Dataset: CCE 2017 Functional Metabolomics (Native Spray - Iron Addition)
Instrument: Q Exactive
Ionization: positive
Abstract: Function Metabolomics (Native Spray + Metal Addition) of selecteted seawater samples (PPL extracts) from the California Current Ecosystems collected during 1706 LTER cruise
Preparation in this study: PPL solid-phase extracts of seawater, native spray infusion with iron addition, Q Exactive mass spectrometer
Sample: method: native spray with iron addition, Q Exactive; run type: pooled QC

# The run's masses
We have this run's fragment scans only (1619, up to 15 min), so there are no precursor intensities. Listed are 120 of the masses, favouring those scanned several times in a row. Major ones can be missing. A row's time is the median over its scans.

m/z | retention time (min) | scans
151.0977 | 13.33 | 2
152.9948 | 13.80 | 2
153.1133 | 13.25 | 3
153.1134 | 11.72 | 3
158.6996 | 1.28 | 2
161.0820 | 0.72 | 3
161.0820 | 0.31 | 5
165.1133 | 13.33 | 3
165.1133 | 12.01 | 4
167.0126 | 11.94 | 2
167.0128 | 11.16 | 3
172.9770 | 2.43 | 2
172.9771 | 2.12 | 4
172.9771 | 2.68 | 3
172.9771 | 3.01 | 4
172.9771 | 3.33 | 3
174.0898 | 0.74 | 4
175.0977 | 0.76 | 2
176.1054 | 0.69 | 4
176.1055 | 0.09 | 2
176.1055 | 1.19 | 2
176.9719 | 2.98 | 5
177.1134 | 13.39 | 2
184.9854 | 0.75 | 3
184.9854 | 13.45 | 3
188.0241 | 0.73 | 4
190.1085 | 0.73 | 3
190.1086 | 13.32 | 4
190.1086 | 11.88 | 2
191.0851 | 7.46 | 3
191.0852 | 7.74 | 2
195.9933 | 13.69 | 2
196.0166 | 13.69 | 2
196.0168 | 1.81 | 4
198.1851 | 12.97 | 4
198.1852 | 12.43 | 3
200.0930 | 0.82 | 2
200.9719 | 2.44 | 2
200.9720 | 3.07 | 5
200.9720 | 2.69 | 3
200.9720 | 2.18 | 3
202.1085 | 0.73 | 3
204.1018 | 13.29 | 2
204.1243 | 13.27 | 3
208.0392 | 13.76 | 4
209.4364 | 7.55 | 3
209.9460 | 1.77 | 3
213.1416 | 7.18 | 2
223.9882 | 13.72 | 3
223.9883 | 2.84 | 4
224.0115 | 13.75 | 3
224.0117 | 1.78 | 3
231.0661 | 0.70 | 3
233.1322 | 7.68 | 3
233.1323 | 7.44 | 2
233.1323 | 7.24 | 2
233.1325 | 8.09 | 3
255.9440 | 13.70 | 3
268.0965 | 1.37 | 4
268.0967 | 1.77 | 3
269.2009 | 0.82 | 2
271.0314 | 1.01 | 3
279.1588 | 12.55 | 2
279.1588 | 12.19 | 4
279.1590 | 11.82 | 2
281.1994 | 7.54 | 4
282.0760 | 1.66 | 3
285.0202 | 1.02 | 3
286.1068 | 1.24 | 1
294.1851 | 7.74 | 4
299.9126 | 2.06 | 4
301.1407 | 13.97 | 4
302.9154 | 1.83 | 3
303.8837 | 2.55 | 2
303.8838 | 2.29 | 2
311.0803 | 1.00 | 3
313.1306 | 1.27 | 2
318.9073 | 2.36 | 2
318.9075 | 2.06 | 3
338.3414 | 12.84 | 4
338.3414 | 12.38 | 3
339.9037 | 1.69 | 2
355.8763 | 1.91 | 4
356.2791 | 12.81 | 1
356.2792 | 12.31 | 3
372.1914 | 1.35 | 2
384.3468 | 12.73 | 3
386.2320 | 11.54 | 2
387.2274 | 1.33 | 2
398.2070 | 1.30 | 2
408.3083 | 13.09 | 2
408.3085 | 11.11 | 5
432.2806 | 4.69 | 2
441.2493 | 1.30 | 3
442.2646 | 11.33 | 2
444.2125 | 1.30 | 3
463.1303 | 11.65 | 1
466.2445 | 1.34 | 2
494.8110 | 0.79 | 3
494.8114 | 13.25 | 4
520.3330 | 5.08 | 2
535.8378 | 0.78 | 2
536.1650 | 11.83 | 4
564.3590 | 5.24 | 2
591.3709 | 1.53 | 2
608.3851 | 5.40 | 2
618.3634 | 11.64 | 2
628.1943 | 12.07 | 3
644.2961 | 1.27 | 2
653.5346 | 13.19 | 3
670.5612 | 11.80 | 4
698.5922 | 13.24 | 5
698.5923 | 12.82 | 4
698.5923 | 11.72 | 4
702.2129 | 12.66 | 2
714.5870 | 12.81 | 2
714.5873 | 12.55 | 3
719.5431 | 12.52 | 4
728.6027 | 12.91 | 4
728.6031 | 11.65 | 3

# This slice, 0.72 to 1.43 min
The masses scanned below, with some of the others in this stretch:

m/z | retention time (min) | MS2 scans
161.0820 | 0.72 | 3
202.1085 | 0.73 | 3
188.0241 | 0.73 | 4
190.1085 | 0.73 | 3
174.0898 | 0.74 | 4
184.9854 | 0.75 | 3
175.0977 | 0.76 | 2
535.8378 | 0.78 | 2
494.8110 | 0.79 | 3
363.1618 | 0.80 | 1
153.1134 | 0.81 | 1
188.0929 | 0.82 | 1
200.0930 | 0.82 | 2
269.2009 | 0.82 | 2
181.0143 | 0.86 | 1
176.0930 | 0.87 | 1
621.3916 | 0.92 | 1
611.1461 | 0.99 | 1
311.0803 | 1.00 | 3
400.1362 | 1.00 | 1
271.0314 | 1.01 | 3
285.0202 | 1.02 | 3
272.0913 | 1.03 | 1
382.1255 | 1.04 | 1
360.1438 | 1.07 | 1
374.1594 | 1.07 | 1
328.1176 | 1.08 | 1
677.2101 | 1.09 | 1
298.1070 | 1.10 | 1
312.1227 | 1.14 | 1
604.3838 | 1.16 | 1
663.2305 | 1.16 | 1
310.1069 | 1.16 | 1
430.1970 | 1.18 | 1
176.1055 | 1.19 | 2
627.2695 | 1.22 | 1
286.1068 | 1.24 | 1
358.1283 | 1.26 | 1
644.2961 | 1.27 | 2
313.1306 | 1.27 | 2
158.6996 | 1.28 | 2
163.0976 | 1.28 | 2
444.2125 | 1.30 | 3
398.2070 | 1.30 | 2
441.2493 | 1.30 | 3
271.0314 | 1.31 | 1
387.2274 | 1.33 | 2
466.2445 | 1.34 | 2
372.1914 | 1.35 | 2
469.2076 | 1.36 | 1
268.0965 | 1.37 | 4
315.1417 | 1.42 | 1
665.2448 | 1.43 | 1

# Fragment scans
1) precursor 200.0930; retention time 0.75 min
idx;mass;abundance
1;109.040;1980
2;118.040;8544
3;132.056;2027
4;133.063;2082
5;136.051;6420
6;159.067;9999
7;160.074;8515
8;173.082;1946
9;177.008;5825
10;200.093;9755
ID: Ion formula probably C10H10N5+. The call may need more than this one scan. (p = 0.78).
Annotated peaks:
- 118.040 = C6H4N3+
- 132.056 = C7H6N3+
- 133.063 = C7H7N3+•
- 159.067 = C8H7N4+
- 160.074 = C8H8N4+•
- 173.082 = C9H9N4+
- 200.093 = precursor

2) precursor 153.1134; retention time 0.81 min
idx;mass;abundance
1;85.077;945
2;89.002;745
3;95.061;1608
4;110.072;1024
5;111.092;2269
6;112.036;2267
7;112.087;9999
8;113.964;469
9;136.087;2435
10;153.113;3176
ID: Ion formula C7H13N4+; adduct and structure open. (p = 1.00).
Annotated peaks:
- 85.077 = C4H9N2+
- 95.061 = C5H7N2+
- 110.072 = C5H8N3+
- 111.092 = C6H11N2+
- 112.087 = C5H10N3+
- 136.087 = C7H10N3+
- 153.113 = precursor

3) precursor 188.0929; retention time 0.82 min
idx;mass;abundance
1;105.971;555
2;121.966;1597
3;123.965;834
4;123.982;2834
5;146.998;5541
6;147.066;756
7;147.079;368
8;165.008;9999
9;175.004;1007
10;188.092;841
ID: Ion formula probably C9H10N5+. The call may need more than this one scan. Much of the strong signal is not assigned to this ion.

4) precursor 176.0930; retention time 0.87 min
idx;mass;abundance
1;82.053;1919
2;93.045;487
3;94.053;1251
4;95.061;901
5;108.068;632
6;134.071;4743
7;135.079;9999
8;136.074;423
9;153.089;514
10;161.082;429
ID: Ion formula C8H10N5+; adduct and structure open. (p = 0.99).
Annotated peaks:
- 93.045 = C5H5N2+
- 94.053 = C5H6N2+•
- 95.061 = C5H7N2+
- 134.071 = C7H8N3+
- 135.079 = C7H9N3+•

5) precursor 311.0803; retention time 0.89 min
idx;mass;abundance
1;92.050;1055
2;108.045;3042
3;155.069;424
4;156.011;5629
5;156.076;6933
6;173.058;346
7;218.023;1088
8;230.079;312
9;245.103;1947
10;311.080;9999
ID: Level 2: Sulfadimethoxine | C12H14N4O4S | [M+H]+ | COc1cc(NS(=O)(=O)c2ccc(N)cc2)nc(OC)n1. Compound class: Benzene and substituted derivatives.
Annotated peaks:
- 92.050 = C6H6N+ (*c1ccc(N)cc1)
- 108.045 = C6H6NO+
- 156.011 = C6H6NO2S+ (*S(=O)(=O)c1ccc(N)cc1)
- 156.076 = C6H10N3O2+ (*Nc1cc(OC)nc(OC)n1)
- 218.023 = C6H8N3O4S+ (*S(=O)(=O)Nc1cc(OC)nc(OC)n1)
- 245.103 = C12H13N4O2+
- 311.080 = precursor

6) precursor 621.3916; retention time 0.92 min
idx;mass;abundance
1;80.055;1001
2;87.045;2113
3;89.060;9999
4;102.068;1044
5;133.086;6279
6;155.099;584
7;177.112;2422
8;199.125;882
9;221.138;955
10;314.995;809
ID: No confident formula. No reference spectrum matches.

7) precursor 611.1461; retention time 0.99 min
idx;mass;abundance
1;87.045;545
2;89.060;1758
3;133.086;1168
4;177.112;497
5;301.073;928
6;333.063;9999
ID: Candidate ion formulas, none certain: C34H28O9P+, score 0.08. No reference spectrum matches.

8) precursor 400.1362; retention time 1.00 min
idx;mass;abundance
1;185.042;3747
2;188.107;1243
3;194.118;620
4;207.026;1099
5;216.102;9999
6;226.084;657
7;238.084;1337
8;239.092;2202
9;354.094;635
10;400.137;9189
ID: Ion C19H23NNaO7+, likely [M+Na]+ of C19H23NO7; structure open. (p = 0.83).
Annotated peaks:
- 185.042 = C6H10NaO5+
- 188.107 = C12H14NO+
- 194.118 = C11H16NO2+
- 207.026 = C8H8NaO5+
- 216.102 = C13H14NO2+
- 226.084 = C12H13NNaO2+
- 238.084 = C13H13NNaO2+
- 239.092 = C12H15O5+
- 354.094 = C17H17NNaO6+
- 400.137 = precursor

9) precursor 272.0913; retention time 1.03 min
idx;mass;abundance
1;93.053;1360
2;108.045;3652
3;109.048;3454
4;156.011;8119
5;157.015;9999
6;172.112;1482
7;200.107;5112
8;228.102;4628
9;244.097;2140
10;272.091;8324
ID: Losses from the precursor: CO to 244.097, CO2 to 228.102. No confident formula. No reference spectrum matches.

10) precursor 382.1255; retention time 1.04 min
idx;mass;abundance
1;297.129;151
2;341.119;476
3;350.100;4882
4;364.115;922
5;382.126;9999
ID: Ion C19H21NNaO6+, likely [M+Na]+ of C19H21NO6; structure open. This ion alone may not settle the call. (p = 0.93).
Annotated peaks:
- 350.100 = C18H17NNaO5+
- 364.115 = C19H19NNaO5+
- 382.126 = precursor

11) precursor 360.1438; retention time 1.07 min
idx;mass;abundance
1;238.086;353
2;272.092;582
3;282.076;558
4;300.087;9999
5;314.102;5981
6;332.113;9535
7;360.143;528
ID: Appears at about the same time as scan 10, and together they fit one molecule, C19H21NO6, as [M+Na]+ there and [M+H]+ here. So this ion is probably C19H22NO6+.
Annotated peaks:
- 272.092 = C15H14NO4+
- 282.076 = C16H12NO4+
- 300.087 = C16H14NO5+
- 314.102 = C17H16NO5+
- 332.113 = C17H18NO6+
- 360.143 = precursor

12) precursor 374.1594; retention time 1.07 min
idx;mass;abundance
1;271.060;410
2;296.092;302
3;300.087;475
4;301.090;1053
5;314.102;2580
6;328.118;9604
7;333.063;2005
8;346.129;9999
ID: Ion C20H24NO6+, likely [M+H]+ of C20H23NO6; structure open. (p = 0.84).
Chance of each structure for C20H23NO6 [M+H]+:
- CCOC(=O)c1c(C)nc(C)c(C(=O)OCC)c1-c1ccc(O)c(OC)c1: 0.29
- not listed: 0.71
Annotated peaks:
- 271.060 = C15H11O5+
- 300.087 = C16H14NO5+
- 314.102 = C17H16NO5+
- 328.118 = C18H18NO5+
- 346.129 = C18H20NO6+

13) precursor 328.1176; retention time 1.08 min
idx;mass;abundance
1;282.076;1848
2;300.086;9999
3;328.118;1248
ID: Ion C18H18NO5+, likely [M+H]+ of C18H17NO5; structure open. (p = 0.73).
Annotated peaks:
- 282.076 = C16H12NO4+
- 300.086 = C16H14NO5+
- 328.118 = precursor

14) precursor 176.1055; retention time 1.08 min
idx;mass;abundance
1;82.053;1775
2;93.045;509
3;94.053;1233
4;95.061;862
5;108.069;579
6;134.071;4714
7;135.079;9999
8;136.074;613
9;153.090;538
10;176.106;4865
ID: No confident formula. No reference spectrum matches.

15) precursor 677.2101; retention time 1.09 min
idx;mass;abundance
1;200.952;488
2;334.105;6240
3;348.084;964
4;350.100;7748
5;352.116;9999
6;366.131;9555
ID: Elutes with scan 13, and the two masses fit one molecule, C18H17NO5, as [M+H]+ there and [2M+Na]+ here. Going by this scan only: Candidate ion formulas, none certain: C36H34N2NaO10+, score 0.15. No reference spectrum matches.

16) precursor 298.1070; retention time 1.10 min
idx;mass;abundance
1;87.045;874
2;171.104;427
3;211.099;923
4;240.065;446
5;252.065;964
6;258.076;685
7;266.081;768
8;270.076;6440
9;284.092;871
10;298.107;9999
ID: Ion C17H16NO4+, likely [M+H]+ of C17H15NO4; structure open. (p = 0.73).
Annotated peaks:
- 87.045 = C4H7O2+
- 211.099 = C14H13NO+•
- 240.065 = C14H10NO3+
- 252.065 = C15H10NO3+
- 258.076 = C14H12NO4+
- 266.081 = C16H12NO3+
- 270.076 = C15H12NO4+
- 284.092 = C16H14NO4+
- 298.107 = precursor

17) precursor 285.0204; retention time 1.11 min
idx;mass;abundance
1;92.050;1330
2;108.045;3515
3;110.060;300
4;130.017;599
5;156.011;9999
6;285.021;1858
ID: [M+H]+, C10H9ClN4O2S, Nc1ccc(S(=O)(=O)Nc2ccc(Cl)nn2)cc1, Sulfachloropyridazine [level 2]. (Benzene and substituted derivatives).
Annotated peaks:
- 92.050 = C6H6N+ (*c1ccc(N)cc1)
- 108.045 = C6H6NO+
- 110.060 = C6H8NO+
- 130.017 = C4H5ClN3+ (*Nc1ccc(Cl)nn1)
- 156.011 = C6H6NO2S+ (*S(=O)(=O)c1ccc(N)cc1)
- 285.021 = precursor

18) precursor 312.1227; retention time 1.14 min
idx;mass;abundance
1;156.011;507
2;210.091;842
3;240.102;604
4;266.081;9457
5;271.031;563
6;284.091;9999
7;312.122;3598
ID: Ion formula C18H18NO4+; adduct and structure open. (p = 1.00).
Annotated peaks:
- 210.091 = C14H12NO+
- 240.102 = C15H14NO2+
- 266.081 = C16H12NO3+
- 284.091 = C16H14NO4+
- 312.122 = precursor

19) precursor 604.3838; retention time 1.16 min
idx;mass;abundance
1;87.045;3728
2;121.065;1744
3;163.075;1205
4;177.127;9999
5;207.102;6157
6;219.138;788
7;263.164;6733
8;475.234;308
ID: [M+NH4]+ of C34H50O8, probably Cc1cc(CCC(=O)OCCOCCOCCOC(=O)CCc2cc(C)c(O)c(C(C)(C)C)c2)cc(C(C)(C)C)c1O. (p = 0.85). Likely class: Benzene and substituted derivatives.
Chance of each structure for C34H50O8 [M+NH4]+:
- Cc1cc(CCC(=O)OCCOCCOCCOC(=O)CCc2cc(C)c(O)c(C(C)(C)C)c2)cc(C(C)(C)C)c1O: 0.85
- not listed: 0.15
Annotated peaks:
- 87.045 = C4H7O2+
- 121.065 = C8H9O+
- 163.075 = C10H11O2+
- 177.127 = C12H17O+ (*Cc1cc(C)c(O)c(C(C)(C)C)c1)
- 207.102 = C12H15O3+
- 219.138 = C14H19O2+ (*C(=O)CCc1cc(C)c(O)c(C(C)(C)C)c1)
- 263.164 = C16H23O3+ (*CCOC(=O)CCc1cc(C)c(O)c(C(C)(C)C)c1)

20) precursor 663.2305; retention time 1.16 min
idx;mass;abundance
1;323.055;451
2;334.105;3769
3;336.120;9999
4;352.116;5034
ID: Candidate ion formulas, none certain: C32H39O15+, score 0.13. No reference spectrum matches.

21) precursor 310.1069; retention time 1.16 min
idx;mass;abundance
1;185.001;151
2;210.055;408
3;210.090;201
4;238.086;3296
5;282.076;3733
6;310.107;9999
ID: Ion formula probably C18H16NO4+. (p = 0.58).
Annotated peaks:
- 210.055 = C13H8NO2+
- 238.086 = C15H12NO2+
- 282.076 = C16H12NO4+
- 310.107 = precursor

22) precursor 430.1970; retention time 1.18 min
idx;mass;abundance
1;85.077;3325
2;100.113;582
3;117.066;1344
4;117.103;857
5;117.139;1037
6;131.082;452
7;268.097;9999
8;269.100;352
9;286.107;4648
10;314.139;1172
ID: Candidate ion formulas, none certain: C22H28N3O6+, score 0.63. If right, neutral C22H27N3O6, [M+H]+. Assuming C22H28N3O6+: assigned ions: 314.139 C18H20NO4+, 286.107 C16H16NO4+, 268.097 C16H14NO3+, 131.082 C5H11N2O2+, 117.139 C6H17N2+, 117.103 C5H13N2O+, 117.066 C4H9N2O2+, 100.113 C6H14N+, 85.077 C4H9N2+. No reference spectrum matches.

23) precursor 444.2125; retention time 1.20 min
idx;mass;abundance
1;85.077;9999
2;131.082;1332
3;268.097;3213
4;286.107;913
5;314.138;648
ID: Candidate ion formulas, none certain: C23H30N3O6+, score 0.72. If right, neutral C23H29N3O6, [M+H]+. Assuming C23H30N3O6+: fragment formulas: 314.138 C18H20NO4+, 286.107 C16H16NO4+, 268.097 C16H14NO3+, 131.082 C5H11N2O2+, 85.077 C4H9N2+. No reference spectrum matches.

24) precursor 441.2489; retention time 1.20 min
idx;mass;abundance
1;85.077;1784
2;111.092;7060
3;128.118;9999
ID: Candidate ion formulas, none certain: C24H33N4O4+, score 0.38. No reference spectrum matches.

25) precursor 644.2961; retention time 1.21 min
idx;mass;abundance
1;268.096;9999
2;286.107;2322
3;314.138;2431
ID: Ion formula probably C36H42N3O8+. This ion alone may not settle the call. (p = 0.84).
Annotated peaks:
- 268.096 = C16H14NO3+
- 286.107 = C16H16NO4+
- 314.138 = C18H20NO4+

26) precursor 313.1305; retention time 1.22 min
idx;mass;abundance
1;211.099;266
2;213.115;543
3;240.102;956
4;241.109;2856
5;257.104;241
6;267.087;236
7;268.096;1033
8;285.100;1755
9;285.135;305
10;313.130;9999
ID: Losses from the precursor: C2H4 to 285.100. Candidate ion formulas, none certain: C16H17N4O3+, score 0.20. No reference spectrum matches.

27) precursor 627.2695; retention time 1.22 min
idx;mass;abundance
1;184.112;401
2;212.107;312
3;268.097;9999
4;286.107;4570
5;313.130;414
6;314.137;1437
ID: Ion formula C36H39N2O8+; adduct and structure open. (p = 0.99). Likely class: Coumarins and derivatives.
Annotated peaks:
- 184.112 = C13H14N+
- 268.097 = C16H14NO3+
- 286.107 = C16H16NO4+
- 314.137 = C15H22O7+•

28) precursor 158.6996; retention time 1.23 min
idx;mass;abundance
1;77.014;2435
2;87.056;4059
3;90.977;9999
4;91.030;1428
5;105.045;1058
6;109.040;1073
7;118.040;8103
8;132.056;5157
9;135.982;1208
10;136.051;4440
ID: No confident formula. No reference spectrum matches.

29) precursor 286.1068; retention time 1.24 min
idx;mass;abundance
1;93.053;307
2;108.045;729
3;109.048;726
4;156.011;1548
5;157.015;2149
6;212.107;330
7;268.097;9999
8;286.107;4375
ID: Ion C16H16NO4+, likely [M+H]+ of C16H15NO4; structure open. (p = 0.71).
Chance of each structure for C16H15NO4 [M+H]+:
- Coumarin 343, O=C(O)c1cc2cc3c4c(c2oc1=O)CCCN4CCC3: 0.50
- not listed: 0.50
Annotated peaks:
- 108.045 = C6H6NO+
- 268.097 = C16H14NO3+
- 286.107 = precursor

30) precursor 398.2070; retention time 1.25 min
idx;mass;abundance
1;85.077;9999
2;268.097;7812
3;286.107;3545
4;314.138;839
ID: Ion C22H28N3O4+, likely [M+H]+ of C22H27N3O4; structure open. (p = 0.70).
Annotated peaks:
- 85.077 = C4H9N2+
- 268.097 = C16H14NO3+
- 286.107 = C16H16NO4+
- 314.138 = C18H20NO4+

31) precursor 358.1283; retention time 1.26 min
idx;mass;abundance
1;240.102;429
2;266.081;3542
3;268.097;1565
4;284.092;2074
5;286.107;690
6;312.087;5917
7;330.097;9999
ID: Ion C19H20NO6+, likely [M+H]+ of C19H19NO6; structure open. (p = 0.86).
Chance of each structure for C19H19NO6 [M+H]+:
- CCOC(=O)c1cn2c(cc1=O)-c1cc3c(cc1CC2)OCC(O)CO3: 0.10
- not listed: 0.90
Annotated peaks:
- 240.102 = C15H14NO2+
- 266.081 = C16H12NO3+
- 268.097 = C16H14NO3+
- 284.092 = C16H14NO4+
- 286.107 = C16H16NO4+
- 312.087 = C17H14NO5+
- 330.097 = C17H16NO6+

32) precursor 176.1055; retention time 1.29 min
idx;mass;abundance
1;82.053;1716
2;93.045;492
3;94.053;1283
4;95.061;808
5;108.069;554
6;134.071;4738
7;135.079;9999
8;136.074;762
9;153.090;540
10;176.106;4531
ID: No confident formula. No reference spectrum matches.

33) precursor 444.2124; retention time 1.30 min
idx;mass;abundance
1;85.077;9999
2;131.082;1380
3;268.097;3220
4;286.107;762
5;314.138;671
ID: Candidate ion formulas, none certain: C23H30N3O6+, score 0.72. If right, neutral C23H29N3O6, [M+H]+. Assuming C23H30N3O6+: fragment formulas: 314.138 C18H20NO4+, 286.107 C16H16NO4+, 268.097 C16H14NO3+, 131.082 C5H11N2O2+, 85.077 C4H9N2+. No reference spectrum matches.

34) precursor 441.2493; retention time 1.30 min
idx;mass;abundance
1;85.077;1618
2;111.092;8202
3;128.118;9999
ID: Candidate ion formulas, none certain: C24H33N4O4+, score 0.53. If right, neutral C24H32N4O4, [M+H]+. Assuming C24H33N4O4+: peaks explained: 128.118 C6H14N3+, 111.092 C6H11N2+, 85.077 C4H9N2+. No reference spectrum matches.

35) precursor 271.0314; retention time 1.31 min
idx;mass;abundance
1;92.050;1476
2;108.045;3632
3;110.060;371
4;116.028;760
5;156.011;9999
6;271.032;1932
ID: sulfamethizole, C9H10N4O2S2, [M+H]+, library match (level 2). SMILES c1(NS(=O)(=O)c2ccc(N)cc2)nnc(C)s1. Compound class: Benzenoids > Benzene and substituted derivatives.
Annotated peaks:
- 92.050 = C6H6N+ (*c1ccc(N)cc1)
- 108.045 = C6H6NO+
- 110.060 = C6H8NO+
- 116.028 = C3H6N3S+
- 156.011 = C6H6NO2S+ (*S(=O)(=O)c1ccc(N)cc1)
- 271.032 = precursor

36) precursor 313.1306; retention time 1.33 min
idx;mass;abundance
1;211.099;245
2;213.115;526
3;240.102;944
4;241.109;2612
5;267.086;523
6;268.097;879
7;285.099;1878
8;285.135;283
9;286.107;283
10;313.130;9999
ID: Losses from the precursor: C2H4 to 285.099. Candidate ion formulas, none certain: C16H17N4O3+, score 0.17. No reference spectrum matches.

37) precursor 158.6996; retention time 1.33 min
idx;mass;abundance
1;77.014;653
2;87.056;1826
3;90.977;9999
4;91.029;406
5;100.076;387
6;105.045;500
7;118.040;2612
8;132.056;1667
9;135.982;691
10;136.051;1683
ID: No confident formula. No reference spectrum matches.

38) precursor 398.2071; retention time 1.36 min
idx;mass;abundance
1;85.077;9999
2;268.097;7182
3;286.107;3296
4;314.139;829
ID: Ion C22H28N3O4+, likely [M+H]+ of C22H27N3O4; structure open. (p = 0.70).
Annotated peaks:
- 85.077 = C4H9N2+
- 268.097 = C16H14NO3+
- 286.107 = C16H16NO4+
- 314.139 = C18H20NO4+

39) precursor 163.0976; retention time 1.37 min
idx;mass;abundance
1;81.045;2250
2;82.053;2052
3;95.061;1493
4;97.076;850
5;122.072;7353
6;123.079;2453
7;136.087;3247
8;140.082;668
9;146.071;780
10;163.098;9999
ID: Ion formula C8H11N4+; adduct and structure open. (p = 1.00).
Annotated peaks:
- 81.045 = C4H5N2+
- 95.061 = C5H7N2+
- 97.076 = C5H9N2+
- 122.072 = C6H8N3+
- 123.079 = C6H9N3+•
- 136.087 = C7H10N3+
- 146.071 = C8H8N3+
- 163.098 = precursor

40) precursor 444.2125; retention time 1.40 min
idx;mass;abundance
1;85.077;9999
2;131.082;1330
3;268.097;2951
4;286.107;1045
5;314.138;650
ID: Candidate ion formulas, none certain: C23H30N3O6+, score 0.72. If right, neutral C23H29N3O6, [M+H]+. Assuming C23H30N3O6+: fragments: 314.138 C18H20NO4+, 286.107 C16H16NO4+, 268.097 C16H14NO3+, 131.082 C5H11N2O2+, 85.077 C4H9N2+. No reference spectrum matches.

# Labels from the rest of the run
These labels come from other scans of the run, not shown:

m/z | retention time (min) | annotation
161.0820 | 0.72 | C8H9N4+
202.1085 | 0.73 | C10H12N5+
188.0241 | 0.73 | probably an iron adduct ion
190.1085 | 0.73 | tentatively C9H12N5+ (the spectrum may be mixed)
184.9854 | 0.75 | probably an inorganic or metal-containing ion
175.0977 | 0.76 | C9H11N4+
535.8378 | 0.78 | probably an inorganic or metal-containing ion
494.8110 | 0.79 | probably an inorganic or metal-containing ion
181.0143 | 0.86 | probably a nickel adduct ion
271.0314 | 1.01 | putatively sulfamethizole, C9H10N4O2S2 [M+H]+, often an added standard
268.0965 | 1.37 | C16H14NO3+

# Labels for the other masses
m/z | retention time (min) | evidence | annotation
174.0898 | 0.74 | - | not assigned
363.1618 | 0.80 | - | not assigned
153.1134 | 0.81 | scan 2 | C7H13N4+
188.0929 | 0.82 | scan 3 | tentatively C9H10N5+ (the spectrum may be mixed)
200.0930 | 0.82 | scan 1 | tentatively C10H10N5+
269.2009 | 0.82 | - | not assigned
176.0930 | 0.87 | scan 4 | C8H10N5+
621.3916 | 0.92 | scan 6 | not assigned
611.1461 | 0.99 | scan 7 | not assigned
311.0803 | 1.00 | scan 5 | putatively Sulfadimethoxine, C12H14N4O4S [M+H]+, often an added standard
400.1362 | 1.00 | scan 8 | probably C19H23NO7 [M+Na]+
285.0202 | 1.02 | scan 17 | putatively Sulfachloropyridazine, C10H9ClN4O2S [M+H]+, often an added standard
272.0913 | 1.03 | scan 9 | not assigned
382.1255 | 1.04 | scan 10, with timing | probably [M+Na]+ of the molecule that gives 360.1438 (C19H21NO6)
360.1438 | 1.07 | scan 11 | probably C19H21NO6 [M+H]+
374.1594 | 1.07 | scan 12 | probably C20H23NO6 [M+H]+
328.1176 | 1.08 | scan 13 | probably C18H17NO5 [M+H]+
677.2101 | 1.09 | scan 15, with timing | probably [2M+Na]+ of the molecule that gives 328.1176 (C18H17NO5)
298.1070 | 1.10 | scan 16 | probably C17H15NO4 [M+H]+
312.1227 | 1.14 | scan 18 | C18H18NO4+
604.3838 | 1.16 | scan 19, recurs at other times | likely Cc1cc(CCC(=O)OCCOCCOCCOC(=O)CCc2cc(C)c(O)c(C(C)(C)C)c2)cc(C(C)(C)C)c1O, C34H50O8 [M+NH4]+, usually a lab contaminant (perhaps background, or a peak's tail)
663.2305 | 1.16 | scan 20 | not assigned
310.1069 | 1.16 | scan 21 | tentatively C18H16NO4+
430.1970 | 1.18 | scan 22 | not assigned
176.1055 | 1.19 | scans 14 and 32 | not assigned
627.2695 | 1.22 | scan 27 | C36H39N2O8+
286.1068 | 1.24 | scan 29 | probably C16H15NO4 [M+H]+
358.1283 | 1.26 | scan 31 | probably C19H19NO6 [M+H]+
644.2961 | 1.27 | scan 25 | tentatively C36H42N3O8+
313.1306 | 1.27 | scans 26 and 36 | not assigned
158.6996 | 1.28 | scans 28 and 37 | not assigned
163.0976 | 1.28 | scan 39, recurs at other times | C8H11N4+ (perhaps background, or a peak's tail)
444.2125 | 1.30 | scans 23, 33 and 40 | not assigned
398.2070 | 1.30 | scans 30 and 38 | probably C22H27N3O4 [M+H]+
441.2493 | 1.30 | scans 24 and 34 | not assigned
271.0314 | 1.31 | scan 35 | putatively sulfamethizole, C9H10N4O2S2 [M+H]+, often an added standard
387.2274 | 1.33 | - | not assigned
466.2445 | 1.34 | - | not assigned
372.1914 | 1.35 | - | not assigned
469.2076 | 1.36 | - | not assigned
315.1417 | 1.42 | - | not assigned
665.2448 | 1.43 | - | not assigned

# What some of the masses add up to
- At 1.07 min, 2 masses probably come from one molecule, C19H21NO6: 360.1438 [M+H]+ and 382.1255 [M+Na]+.
- At 1.08 min, 2 masses probably come from one molecule, C18H17NO5: 328.1176 [M+H]+ and 677.2101 [2M+Na]+.